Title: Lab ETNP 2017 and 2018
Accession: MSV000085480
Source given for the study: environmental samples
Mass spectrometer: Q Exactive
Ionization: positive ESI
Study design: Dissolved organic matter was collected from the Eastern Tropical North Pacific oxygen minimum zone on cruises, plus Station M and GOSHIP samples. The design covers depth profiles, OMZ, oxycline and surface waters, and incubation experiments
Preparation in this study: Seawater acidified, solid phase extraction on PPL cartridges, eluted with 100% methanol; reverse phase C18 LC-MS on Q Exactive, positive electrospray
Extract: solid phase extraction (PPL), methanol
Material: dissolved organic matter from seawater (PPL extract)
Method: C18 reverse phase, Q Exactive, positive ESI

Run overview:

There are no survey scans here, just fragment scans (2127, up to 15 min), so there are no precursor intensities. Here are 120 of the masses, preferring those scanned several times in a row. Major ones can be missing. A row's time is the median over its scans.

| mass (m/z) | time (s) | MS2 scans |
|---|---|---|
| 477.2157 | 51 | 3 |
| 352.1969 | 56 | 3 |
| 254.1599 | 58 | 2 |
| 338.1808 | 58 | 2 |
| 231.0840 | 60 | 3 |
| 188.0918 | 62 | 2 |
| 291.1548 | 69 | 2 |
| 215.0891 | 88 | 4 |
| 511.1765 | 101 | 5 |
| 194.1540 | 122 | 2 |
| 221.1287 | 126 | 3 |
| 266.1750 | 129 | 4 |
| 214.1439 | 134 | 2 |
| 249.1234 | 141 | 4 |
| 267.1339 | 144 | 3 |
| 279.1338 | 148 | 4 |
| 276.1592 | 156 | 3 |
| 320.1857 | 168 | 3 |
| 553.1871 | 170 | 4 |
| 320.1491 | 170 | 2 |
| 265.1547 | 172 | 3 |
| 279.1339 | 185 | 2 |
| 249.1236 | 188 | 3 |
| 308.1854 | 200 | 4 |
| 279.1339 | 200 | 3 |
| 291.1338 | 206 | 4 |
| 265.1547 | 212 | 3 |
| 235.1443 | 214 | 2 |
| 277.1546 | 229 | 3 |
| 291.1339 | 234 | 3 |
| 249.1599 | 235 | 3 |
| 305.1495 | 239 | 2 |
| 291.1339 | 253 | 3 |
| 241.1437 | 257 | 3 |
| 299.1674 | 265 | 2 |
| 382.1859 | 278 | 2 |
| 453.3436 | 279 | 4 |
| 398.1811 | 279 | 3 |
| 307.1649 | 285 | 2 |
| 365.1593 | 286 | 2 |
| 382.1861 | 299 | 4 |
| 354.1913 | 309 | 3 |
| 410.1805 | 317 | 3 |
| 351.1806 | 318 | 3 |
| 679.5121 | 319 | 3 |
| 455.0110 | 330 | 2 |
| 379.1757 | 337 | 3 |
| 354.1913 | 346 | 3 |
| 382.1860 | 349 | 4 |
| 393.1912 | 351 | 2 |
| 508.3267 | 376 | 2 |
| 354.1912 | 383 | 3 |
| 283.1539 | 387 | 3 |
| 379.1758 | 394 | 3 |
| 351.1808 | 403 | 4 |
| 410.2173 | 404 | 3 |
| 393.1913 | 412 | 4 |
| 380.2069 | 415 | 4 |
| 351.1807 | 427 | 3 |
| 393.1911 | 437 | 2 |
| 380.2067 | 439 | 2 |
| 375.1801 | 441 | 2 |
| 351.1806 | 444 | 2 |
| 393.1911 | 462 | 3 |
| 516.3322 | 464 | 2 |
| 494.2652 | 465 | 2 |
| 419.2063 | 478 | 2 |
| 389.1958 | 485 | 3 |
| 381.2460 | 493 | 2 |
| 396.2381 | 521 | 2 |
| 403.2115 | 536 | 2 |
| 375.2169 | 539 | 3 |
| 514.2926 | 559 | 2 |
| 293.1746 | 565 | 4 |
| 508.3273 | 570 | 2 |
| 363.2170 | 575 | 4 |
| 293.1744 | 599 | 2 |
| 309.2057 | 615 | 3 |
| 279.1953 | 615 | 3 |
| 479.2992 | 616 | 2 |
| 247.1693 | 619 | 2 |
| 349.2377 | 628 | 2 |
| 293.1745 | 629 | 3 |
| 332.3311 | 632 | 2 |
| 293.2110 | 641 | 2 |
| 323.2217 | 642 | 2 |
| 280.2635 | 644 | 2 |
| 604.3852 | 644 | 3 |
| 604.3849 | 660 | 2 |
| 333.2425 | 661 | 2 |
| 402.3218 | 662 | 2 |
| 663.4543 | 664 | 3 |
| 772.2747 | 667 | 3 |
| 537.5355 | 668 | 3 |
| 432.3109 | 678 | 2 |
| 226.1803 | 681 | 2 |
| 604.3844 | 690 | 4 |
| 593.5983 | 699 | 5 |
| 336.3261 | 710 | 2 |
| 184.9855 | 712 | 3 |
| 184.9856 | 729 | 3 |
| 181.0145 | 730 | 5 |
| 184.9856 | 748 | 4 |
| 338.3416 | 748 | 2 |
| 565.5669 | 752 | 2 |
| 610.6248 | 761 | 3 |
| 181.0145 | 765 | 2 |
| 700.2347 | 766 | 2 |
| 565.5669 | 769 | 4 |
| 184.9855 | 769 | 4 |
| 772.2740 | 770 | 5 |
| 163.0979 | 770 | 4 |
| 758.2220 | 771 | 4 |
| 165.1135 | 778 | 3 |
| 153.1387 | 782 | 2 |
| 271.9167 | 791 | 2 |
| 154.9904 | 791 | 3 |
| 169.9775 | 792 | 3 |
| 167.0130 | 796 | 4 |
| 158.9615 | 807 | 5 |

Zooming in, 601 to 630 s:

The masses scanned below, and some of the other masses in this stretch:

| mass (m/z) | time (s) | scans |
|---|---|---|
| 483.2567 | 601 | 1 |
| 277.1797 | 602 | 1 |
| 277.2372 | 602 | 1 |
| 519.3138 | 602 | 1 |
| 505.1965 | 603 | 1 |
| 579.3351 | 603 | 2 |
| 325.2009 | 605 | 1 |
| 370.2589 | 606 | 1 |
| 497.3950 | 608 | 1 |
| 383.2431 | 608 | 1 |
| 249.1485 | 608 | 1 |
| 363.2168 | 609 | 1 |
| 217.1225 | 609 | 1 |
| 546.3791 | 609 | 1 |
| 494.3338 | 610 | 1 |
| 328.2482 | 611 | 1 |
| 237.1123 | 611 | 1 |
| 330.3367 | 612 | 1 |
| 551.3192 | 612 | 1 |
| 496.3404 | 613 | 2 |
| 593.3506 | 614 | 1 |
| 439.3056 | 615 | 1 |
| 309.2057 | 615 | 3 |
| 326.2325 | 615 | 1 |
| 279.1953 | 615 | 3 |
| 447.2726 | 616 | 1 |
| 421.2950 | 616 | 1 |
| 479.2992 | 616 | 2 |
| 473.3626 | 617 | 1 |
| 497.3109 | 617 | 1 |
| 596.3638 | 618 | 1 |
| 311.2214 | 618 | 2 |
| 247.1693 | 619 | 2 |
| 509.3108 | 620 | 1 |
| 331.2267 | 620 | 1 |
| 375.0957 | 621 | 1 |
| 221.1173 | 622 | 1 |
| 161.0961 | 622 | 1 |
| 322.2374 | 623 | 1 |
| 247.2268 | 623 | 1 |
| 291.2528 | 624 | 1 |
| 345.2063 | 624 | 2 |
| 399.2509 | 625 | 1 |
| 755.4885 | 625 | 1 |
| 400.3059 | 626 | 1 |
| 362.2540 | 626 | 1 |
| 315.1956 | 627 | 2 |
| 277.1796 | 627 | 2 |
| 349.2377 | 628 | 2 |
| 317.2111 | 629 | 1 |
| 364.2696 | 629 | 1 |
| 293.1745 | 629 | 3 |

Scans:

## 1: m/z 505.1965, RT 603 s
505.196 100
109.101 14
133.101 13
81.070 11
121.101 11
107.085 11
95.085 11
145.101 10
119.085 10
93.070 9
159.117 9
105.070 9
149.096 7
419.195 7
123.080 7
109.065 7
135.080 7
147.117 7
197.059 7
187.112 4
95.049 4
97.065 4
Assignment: Precursor loses C3H2O3 to 419.195. By mass alone: 159.117 C12H15+, 149.096 C10H13O+, 147.117 C11H15+, 123.080 C8H11O+, 119.085 C9H11+, 109.101 C8H13+, 109.065 C7H9O+, 107.085 C8H11+, 105.070 C8H9+, 97.065 C6H9O+, 95.085 C7H11+, 95.049 C6H7O+, 93.070 C7H9+, 81.070 C6H9+. Tentative formulas, best first: C28H29N2O7+ 0.35.

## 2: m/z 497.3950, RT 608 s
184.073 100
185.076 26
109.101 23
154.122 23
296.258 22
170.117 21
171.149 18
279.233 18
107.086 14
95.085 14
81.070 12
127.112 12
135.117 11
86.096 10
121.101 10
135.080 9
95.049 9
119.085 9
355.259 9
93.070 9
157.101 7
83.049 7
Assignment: By mass alone: 171.149 C9H19N2O+, 170.117 C9H16NO2+, 157.101 C12H13+, 154.122 C9H16NO+, 135.117 C10H15+, 127.112 C8H15O+, 119.085 C9H11+, 109.101 C8H13+, 107.086 C8H11+, 95.085 C7H11+, 95.049 C6H7O+, 93.070 C7H9+, 86.096 C5H12N+, 83.049 C5H7O+, 81.070 C6H9+.

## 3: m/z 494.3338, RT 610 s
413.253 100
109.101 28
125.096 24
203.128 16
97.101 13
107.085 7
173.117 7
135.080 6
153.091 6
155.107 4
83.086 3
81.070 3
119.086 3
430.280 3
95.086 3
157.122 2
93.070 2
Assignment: Likely formula C24H44O9 ([M+NH4]+, ion C24H48NO9+). (p = 0.87).
Peak formulas, by exact mass:
- 413.253 C22H37O7+
- 203.128 C10H19O4+
- 173.117 C9H17O3+
- 153.091 C9H13O2+
- 125.096 C8H13O+
- 109.101 C8H13+
- 107.085 C8H11+
- 97.101 C7H13+

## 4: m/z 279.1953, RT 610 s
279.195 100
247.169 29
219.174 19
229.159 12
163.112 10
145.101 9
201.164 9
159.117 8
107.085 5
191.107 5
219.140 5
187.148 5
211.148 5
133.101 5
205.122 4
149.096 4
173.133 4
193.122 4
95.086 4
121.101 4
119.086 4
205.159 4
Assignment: Ion formula C17H27O3+; adduct and structure open. (p = 1.00).
Peak formulas, by exact mass:
- 279.195 C17H27O3+ precursor
- 247.169 C16H23O2+
- 229.159 C16H21O+
- 219.174 C15H23O+
- 211.148 C16H19+
- 205.159 C14H21O+
- 205.122 C13H17O2+
- 201.164 C15H21+
- 193.122 C12H17O2+
- 191.107 C12H15O2+
- 187.148 C14H19+
- 173.133 C13H17+
- 163.112 C11H15O+
- 159.117 C12H15+
- 149.096 C10H13O+
- 119.086 C9H11+
- 107.085 C8H11+
- 95.086 C7H11+

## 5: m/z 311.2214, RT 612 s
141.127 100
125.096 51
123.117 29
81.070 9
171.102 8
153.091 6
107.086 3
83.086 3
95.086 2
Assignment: Tentative composition C18H31O4+. (p = 0.78).
Peak formulas, by exact mass:
- 171.102 C9H15O3+
- 153.091 C9H13O2+
- 141.127 C9H17O+
- 125.096 C8H13O+
- 123.117 C9H15+
- 81.070 C6H9+

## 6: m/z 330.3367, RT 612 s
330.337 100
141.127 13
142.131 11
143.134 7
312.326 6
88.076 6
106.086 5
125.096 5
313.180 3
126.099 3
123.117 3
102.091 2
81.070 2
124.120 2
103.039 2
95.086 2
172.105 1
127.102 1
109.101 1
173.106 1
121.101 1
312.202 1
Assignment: Ion formula C20H44NO2+; adduct and structure open. (p = 0.97).
Peak formulas, by exact mass:
- 330.337 C20H44NO2+ precursor
- 312.326 C20H42NO+
- 141.127 C9H17O+
- 125.096 C8H13O+
- 123.117 C9H15+
- 109.101 C8H13+
- 95.086 C7H11+
- 81.070 C6H9+

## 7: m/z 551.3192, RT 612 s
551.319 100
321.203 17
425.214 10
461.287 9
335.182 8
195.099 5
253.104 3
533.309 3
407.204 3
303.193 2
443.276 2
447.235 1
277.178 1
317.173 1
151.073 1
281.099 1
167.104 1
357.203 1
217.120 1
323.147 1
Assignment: Likely formula C28H48O9 ([M+Na]+, ion C28H48NaO9+). (p = 0.99).
Peak formulas, by exact mass:
- 551.319 C28H48NaO9+ precursor
- 533.309 C28H46NaO8+
- 461.287 C25H42NaO6+
- 447.235 C23H36NaO7+
- 443.276 C25H40NaO5+
- 425.214 C20H34NaO8+
- 407.204 C20H32NaO7+
- 335.182 C17H28NaO5+
- 321.203 C17H30NaO4+
- 317.173 C17H26NaO4+
- 303.193 C17H28NaO3+
- 281.099 C12H18NaO6+
- 277.178 C15H26NaO3+
- 253.104 C11H18NaO5+
- 195.099 C9H16NaO3+
- 167.104 C8H16NaO2+
- 151.073 C7H12NaO2+

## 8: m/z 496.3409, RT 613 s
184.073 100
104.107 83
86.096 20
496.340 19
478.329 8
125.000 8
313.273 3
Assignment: LPC 16:0, C24H50NO7P, [M+H]+; lysophosphatidylcholine by its class-specific fragments. Branching and the place of the chain on the backbone are not determined.
Peak formulas, by exact mass:
- 496.340 C24H51NO7P+ precursor
- 478.329 C24H49NO6P+
- 184.073 C5H15NO4P+
- 125.000 C2H6O4P+
- 104.107 C5H14NO+
- 86.096 C5H12N+

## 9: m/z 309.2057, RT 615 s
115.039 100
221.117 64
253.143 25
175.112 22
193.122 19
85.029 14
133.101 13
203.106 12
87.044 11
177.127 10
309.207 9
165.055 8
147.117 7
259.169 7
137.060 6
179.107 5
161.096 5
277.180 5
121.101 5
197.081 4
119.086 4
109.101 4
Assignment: Ion formula C18H29O4+; adduct and structure open. (p = 1.00).
Peak formulas, by exact mass:
- 309.207 C18H29O4+ precursor
- 277.180 C17H25O3+
- 259.169 C17H23O2+
- 253.143 C14H21O4+
- 221.117 C13H17O3+
- 197.081 C10H13O4+
- 193.122 C12H17O2+
- 179.107 C11H15O2+
- 177.127 C12H17O+
- 175.112 C12H15O+
- 165.055 C9H9O3+
- 161.096 C11H13O+
- 147.117 C11H15+
- 137.060 C8H9O2+
- 119.086 C9H11+
- 115.039 C5H7O3+
- 109.101 C8H13+
- 87.044 C4H7O2+
- 85.029 C4H5O2+

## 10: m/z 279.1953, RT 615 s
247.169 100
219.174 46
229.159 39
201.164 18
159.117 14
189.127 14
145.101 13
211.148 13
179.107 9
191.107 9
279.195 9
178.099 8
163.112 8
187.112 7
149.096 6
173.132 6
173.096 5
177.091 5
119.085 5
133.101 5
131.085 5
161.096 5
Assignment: Ion formula C17H27O3+; adduct and structure open. (p = 1.00).
Peak formulas, by exact mass:
- 279.195 C17H27O3+ precursor
- 247.169 C16H23O2+
- 229.159 C16H21O+
- 219.174 C15H23O+
- 211.148 C16H19+
- 201.164 C15H21+
- 191.107 C12H15O2+
- 189.127 C13H17O+
- 179.107 C11H15O2+
- 177.091 C11H13O2+
- 173.132 C13H17+
- 163.112 C11H15O+
- 161.096 C11H13O+
- 159.117 C12H15+
- 149.096 C10H13O+
- 131.085 C10H11+
- 119.085 C9H11+

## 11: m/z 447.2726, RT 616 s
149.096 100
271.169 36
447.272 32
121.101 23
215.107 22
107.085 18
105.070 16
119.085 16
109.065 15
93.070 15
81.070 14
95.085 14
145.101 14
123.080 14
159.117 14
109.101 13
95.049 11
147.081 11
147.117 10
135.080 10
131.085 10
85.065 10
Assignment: Ion formula C26H39O6+; adduct and structure open. (p = 0.95).
Peak formulas, by exact mass:
- 447.272 C26H39O6+ precursor
- 271.169 C18H23O2+
- 215.107 C14H15O2+
- 159.117 C12H15+
- 149.096 C10H13O+
- 147.117 C11H15+
- 147.081 C10H11O+
- 131.085 C10H11+
- 123.080 C8H11O+
- 119.085 C9H11+
- 109.101 C8H13+
- 109.065 C7H9O+
- 107.085 C8H11+
- 105.070 C8H9+
- 95.085 C7H11+
- 95.049 C6H7O+
- 93.070 C7H9+
- 85.065 C5H9O+
- 81.070 C6H9+

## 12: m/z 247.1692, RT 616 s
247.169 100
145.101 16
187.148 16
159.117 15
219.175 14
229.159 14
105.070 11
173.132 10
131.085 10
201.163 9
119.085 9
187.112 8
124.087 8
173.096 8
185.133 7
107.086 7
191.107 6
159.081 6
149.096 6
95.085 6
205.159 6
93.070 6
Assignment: Ion formula C16H23O2+; adduct and structure open. (p = 1.00).
Peak formulas, by exact mass:
- 247.169 C16H23O2+ precursor
- 229.159 C16H21O+
- 219.175 C15H23O+
- 205.159 C14H21O+
- 201.163 C15H21+
- 191.107 C12H15O2+
- 187.148 C14H19+
- 187.112 C13H15O+
- 185.133 C14H17+
- 173.132 C13H17+
- 173.096 C12H13O+
- 159.117 C12H15+
- 159.081 C11H11O+
- 149.096 C10H13O+
- 131.085 C10H11+
- 119.085 C9H11+
- 107.086 C8H11+
- 105.070 C8H9+
- 95.085 C7H11+
- 93.070 C7H9+

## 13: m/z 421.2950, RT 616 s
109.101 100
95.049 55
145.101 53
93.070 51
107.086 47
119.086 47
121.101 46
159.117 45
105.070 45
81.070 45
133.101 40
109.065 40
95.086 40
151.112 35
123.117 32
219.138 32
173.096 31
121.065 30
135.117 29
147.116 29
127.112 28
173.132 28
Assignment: Ion formula C25H41O5+; adduct and structure open. (p = 1.00). Likely class: Prenol lipids.
Peak formulas, by exact mass:
- 219.138 C14H19O2+
- 173.132 C13H17+
- 173.096 C12H13O+
- 159.117 C12H15+
- 151.112 C10H15O+
- 147.116 C11H15+
- 135.117 C10H15+
- 127.112 C8H15O+
- 123.117 C9H15+
- 121.065 C8H9O+
- 119.086 C9H11+
- 109.101 C8H13+
- 109.065 C7H9O+
- 107.086 C8H11+
- 105.070 C8H9+
- 95.086 C7H11+
- 95.049 C6H7O+
- 93.070 C7H9+
- 81.070 C6H9+

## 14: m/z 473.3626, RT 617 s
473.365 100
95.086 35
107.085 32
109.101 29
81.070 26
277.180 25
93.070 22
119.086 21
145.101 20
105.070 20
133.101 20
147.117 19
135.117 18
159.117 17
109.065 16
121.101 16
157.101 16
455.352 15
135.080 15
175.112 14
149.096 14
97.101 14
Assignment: Ion formula C30H49O4+; adduct and structure open. (p = 1.00).
Peak formulas, by exact mass:
- 473.365 C30H49O4+ precursor
- 455.352 C30H47O3+
- 277.180 C17H25O3+
- 175.112 C12H15O+
- 159.117 C12H15+
- 157.101 C12H13+
- 149.096 C10H13O+
- 147.117 C11H15+
- 135.117 C10H15+
- 119.086 C9H11+
- 109.101 C8H13+
- 109.065 C7H9O+
- 107.085 C8H11+
- 105.070 C8H9+
- 97.101 C7H13+
- 95.086 C7H11+
- 93.070 C7H9+
- 81.070 C6H9+

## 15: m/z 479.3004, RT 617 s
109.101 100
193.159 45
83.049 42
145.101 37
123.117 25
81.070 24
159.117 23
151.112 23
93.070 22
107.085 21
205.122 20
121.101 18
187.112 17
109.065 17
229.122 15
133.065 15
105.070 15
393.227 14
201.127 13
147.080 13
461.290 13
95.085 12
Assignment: Ion formula C27H43O7+; adduct and structure open. (p = 1.00).
Peak formulas, by exact mass:
- 461.290 C27H41O6+
- 393.227 C22H33O6+
- 229.122 C15H17O2+
- 205.122 C13H17O2+
- 201.127 C14H17O+
- 193.159 C13H21O+
- 187.112 C13H15O+
- 159.117 C12H15+
- 151.112 C10H15O+
- 147.080 C10H11O+
- 133.065 C9H9O+
- 123.117 C9H15+
- 109.101 C8H13+
- 109.065 C7H9O+
- 107.085 C8H11+
- 105.070 C8H9+
- 95.085 C7H11+
- 93.070 C7H9+
- 83.049 C5H7O+
- 81.070 C6H9+

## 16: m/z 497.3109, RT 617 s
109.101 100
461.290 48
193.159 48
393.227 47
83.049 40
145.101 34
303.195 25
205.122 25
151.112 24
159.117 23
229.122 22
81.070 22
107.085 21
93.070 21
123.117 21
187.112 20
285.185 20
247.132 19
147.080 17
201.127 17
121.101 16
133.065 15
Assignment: Ion formula C27H45O8+; adduct and structure open. (p = 0.98).
Peak formulas, by exact mass:
- 461.290 C27H41O6+
- 393.227 C22H33O6+
- 303.195 C19H27O3+
- 247.132 C15H19O3+
- 229.122 C15H17O2+
- 205.122 C13H17O2+
- 201.127 C14H17O+
- 193.159 C13H21O+
- 187.112 C13H15O+
- 159.117 C12H15+
- 151.112 C10H15O+
- 147.080 C10H11O+
- 133.065 C9H9O+
- 123.117 C9H15+
- 109.101 C8H13+
- 107.085 C8H11+
- 93.070 C7H9+
- 83.049 C5H7O+
- 81.070 C6H9+

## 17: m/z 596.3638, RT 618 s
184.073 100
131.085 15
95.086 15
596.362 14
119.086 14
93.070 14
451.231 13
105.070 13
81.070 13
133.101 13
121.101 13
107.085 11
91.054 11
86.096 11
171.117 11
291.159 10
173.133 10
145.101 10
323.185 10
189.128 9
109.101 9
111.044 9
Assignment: By mass alone: 173.133 C13H17+, 171.117 C13H15+, 131.085 C10H11+, 119.086 C9H11+, 111.044 C6H7O2+, 109.101 C8H13+, 107.085 C8H11+, 105.070 C8H9+, 95.086 C7H11+, 93.070 C7H9+, 91.054 C7H7+, 86.096 C5H12N+, 81.070 C6H9+.

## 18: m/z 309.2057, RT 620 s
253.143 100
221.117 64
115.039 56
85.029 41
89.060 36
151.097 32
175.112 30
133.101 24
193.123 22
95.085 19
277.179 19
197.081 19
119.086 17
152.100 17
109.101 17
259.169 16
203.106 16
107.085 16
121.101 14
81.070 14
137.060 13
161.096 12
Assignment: Ion formula C18H29O4+; adduct and structure open. (p = 1.00).
Peak formulas, by exact mass:
- 277.179 C17H25O3+
- 259.169 C17H23O2+
- 253.143 C14H21O4+
- 221.117 C13H17O3+
- 197.081 C10H13O4+
- 193.123 C12H17O2+
- 175.112 C12H15O+
- 161.096 C11H13O+
- 151.097 C6H15O4+
- 137.060 C8H9O2+
- 119.086 C9H11+
- 115.039 C5H7O3+
- 109.101 C8H13+
- 107.085 C8H11+
- 95.085 C7H11+
- 85.029 C4H5O2+
- 81.070 C6H9+

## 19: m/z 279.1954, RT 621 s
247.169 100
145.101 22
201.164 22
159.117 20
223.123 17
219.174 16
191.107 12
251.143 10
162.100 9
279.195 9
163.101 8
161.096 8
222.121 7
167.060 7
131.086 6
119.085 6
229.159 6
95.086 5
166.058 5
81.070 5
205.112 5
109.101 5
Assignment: Ion formula C17H27O3+; adduct and structure open. (p = 1.00).
Peak formulas, by exact mass:
- 279.195 C17H27O3+ precursor
- 247.169 C16H23O2+
- 229.159 C16H21O+
- 219.174 C15H23O+
- 201.164 C15H21+
- 191.107 C12H15O2+
- 161.096 C11H13O+
- 159.117 C12H15+
- 131.086 C10H11+
- 119.085 C9H11+
- 109.101 C8H13+
- 95.086 C7H11+
- 81.070 C6H9+

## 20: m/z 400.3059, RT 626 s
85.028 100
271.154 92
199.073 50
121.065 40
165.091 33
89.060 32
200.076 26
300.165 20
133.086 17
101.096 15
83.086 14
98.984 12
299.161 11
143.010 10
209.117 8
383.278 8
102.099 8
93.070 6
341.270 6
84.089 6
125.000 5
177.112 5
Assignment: [M+H]+ of CAR 15:1;O, C22H41NO5 (rule-based lipid annotation). Only the carbons, unsaturation and extra oxygens of the chain are known.
Peak formulas, by exact mass:
- 341.270 C20H37O4+
- 271.154 C14H23O5+
- 209.117 C12H17O3+
- 165.091 C10H13O2+
- 121.065 C8H9O+
- 101.096 C6H13O+
- 93.070 C7H9+
- 85.028 C4H5O2+
- 83.086 C6H11+

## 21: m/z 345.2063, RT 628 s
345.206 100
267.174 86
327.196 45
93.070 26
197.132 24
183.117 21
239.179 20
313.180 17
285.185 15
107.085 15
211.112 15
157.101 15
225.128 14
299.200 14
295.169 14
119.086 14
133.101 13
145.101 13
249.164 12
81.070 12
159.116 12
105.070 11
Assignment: Ion formula C21H29O4+; adduct and structure open. (p = 0.99).
Peak formulas, by exact mass:
- 345.206 C21H29O4+ precursor
- 327.196 C21H27O3+
- 313.180 C20H25O3+
- 299.200 C20H27O2+
- 295.169 C20H23O2+
- 285.185 C19H25O2+
- 267.174 C19H23O+
- 249.164 C19H21+
- 239.179 C18H23+
- 225.128 C16H17O+
- 211.112 C15H15O+
- 197.132 C15H17+
- 183.117 C14H15+
- 159.116 C12H15+
- 157.101 C12H13+
- 119.086 C9H11+
- 107.085 C8H11+
- 105.070 C8H9+
- 93.070 C7H9+
- 81.070 C6H9+

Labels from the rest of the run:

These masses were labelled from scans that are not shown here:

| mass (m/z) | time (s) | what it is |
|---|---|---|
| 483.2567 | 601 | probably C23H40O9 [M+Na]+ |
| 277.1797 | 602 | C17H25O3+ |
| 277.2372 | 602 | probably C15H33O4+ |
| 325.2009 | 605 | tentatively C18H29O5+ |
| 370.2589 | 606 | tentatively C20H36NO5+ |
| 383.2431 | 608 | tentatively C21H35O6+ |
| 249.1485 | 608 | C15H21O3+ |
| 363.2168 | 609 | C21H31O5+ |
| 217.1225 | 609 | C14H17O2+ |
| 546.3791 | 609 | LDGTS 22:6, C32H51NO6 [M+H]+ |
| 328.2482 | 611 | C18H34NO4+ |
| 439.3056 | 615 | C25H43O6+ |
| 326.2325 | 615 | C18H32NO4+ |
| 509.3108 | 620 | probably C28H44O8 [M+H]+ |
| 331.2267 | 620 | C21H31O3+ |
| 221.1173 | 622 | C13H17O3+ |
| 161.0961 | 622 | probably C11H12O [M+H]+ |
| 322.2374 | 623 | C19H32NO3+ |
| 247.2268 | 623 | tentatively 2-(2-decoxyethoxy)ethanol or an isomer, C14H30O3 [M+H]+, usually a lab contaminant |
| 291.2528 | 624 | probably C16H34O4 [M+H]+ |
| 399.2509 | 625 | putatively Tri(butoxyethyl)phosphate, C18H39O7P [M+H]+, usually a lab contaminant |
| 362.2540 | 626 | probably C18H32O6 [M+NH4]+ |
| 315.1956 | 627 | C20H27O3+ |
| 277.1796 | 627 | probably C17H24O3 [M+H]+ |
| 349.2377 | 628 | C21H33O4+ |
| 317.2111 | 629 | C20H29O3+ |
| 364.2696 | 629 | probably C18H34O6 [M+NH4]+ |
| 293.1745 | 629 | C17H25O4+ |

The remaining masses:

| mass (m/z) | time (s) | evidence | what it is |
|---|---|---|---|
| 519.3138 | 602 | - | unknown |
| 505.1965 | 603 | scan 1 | unknown |
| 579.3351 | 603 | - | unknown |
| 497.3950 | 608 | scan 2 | unknown |
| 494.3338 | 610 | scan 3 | probably C24H44O9 [M+NH4]+ |
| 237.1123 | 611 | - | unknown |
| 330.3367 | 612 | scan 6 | C20H44NO2+ |
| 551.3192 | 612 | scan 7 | probably C28H48O9 [M+Na]+ |
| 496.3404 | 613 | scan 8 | LPC 16:0, C24H50NO7P [M+H]+ |
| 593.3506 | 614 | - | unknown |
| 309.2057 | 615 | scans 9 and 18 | C18H29O4+ |
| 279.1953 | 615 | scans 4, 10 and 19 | C17H27O3+ |
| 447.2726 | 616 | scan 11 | C26H39O6+ |
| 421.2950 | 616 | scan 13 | C25H41O5+ |
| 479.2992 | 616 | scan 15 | C27H43O7+ |
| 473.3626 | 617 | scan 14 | C30H49O4+ |
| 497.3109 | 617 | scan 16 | C27H45O8+ |
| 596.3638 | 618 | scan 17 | unknown |
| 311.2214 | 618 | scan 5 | tentatively C18H31O4+ |
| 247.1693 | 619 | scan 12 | C16H23O2+ |
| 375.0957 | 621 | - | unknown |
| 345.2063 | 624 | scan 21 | C21H29O4+ |
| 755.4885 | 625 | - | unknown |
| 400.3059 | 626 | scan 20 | CAR 15:1;O, C22H41NO5 [M+H]+ |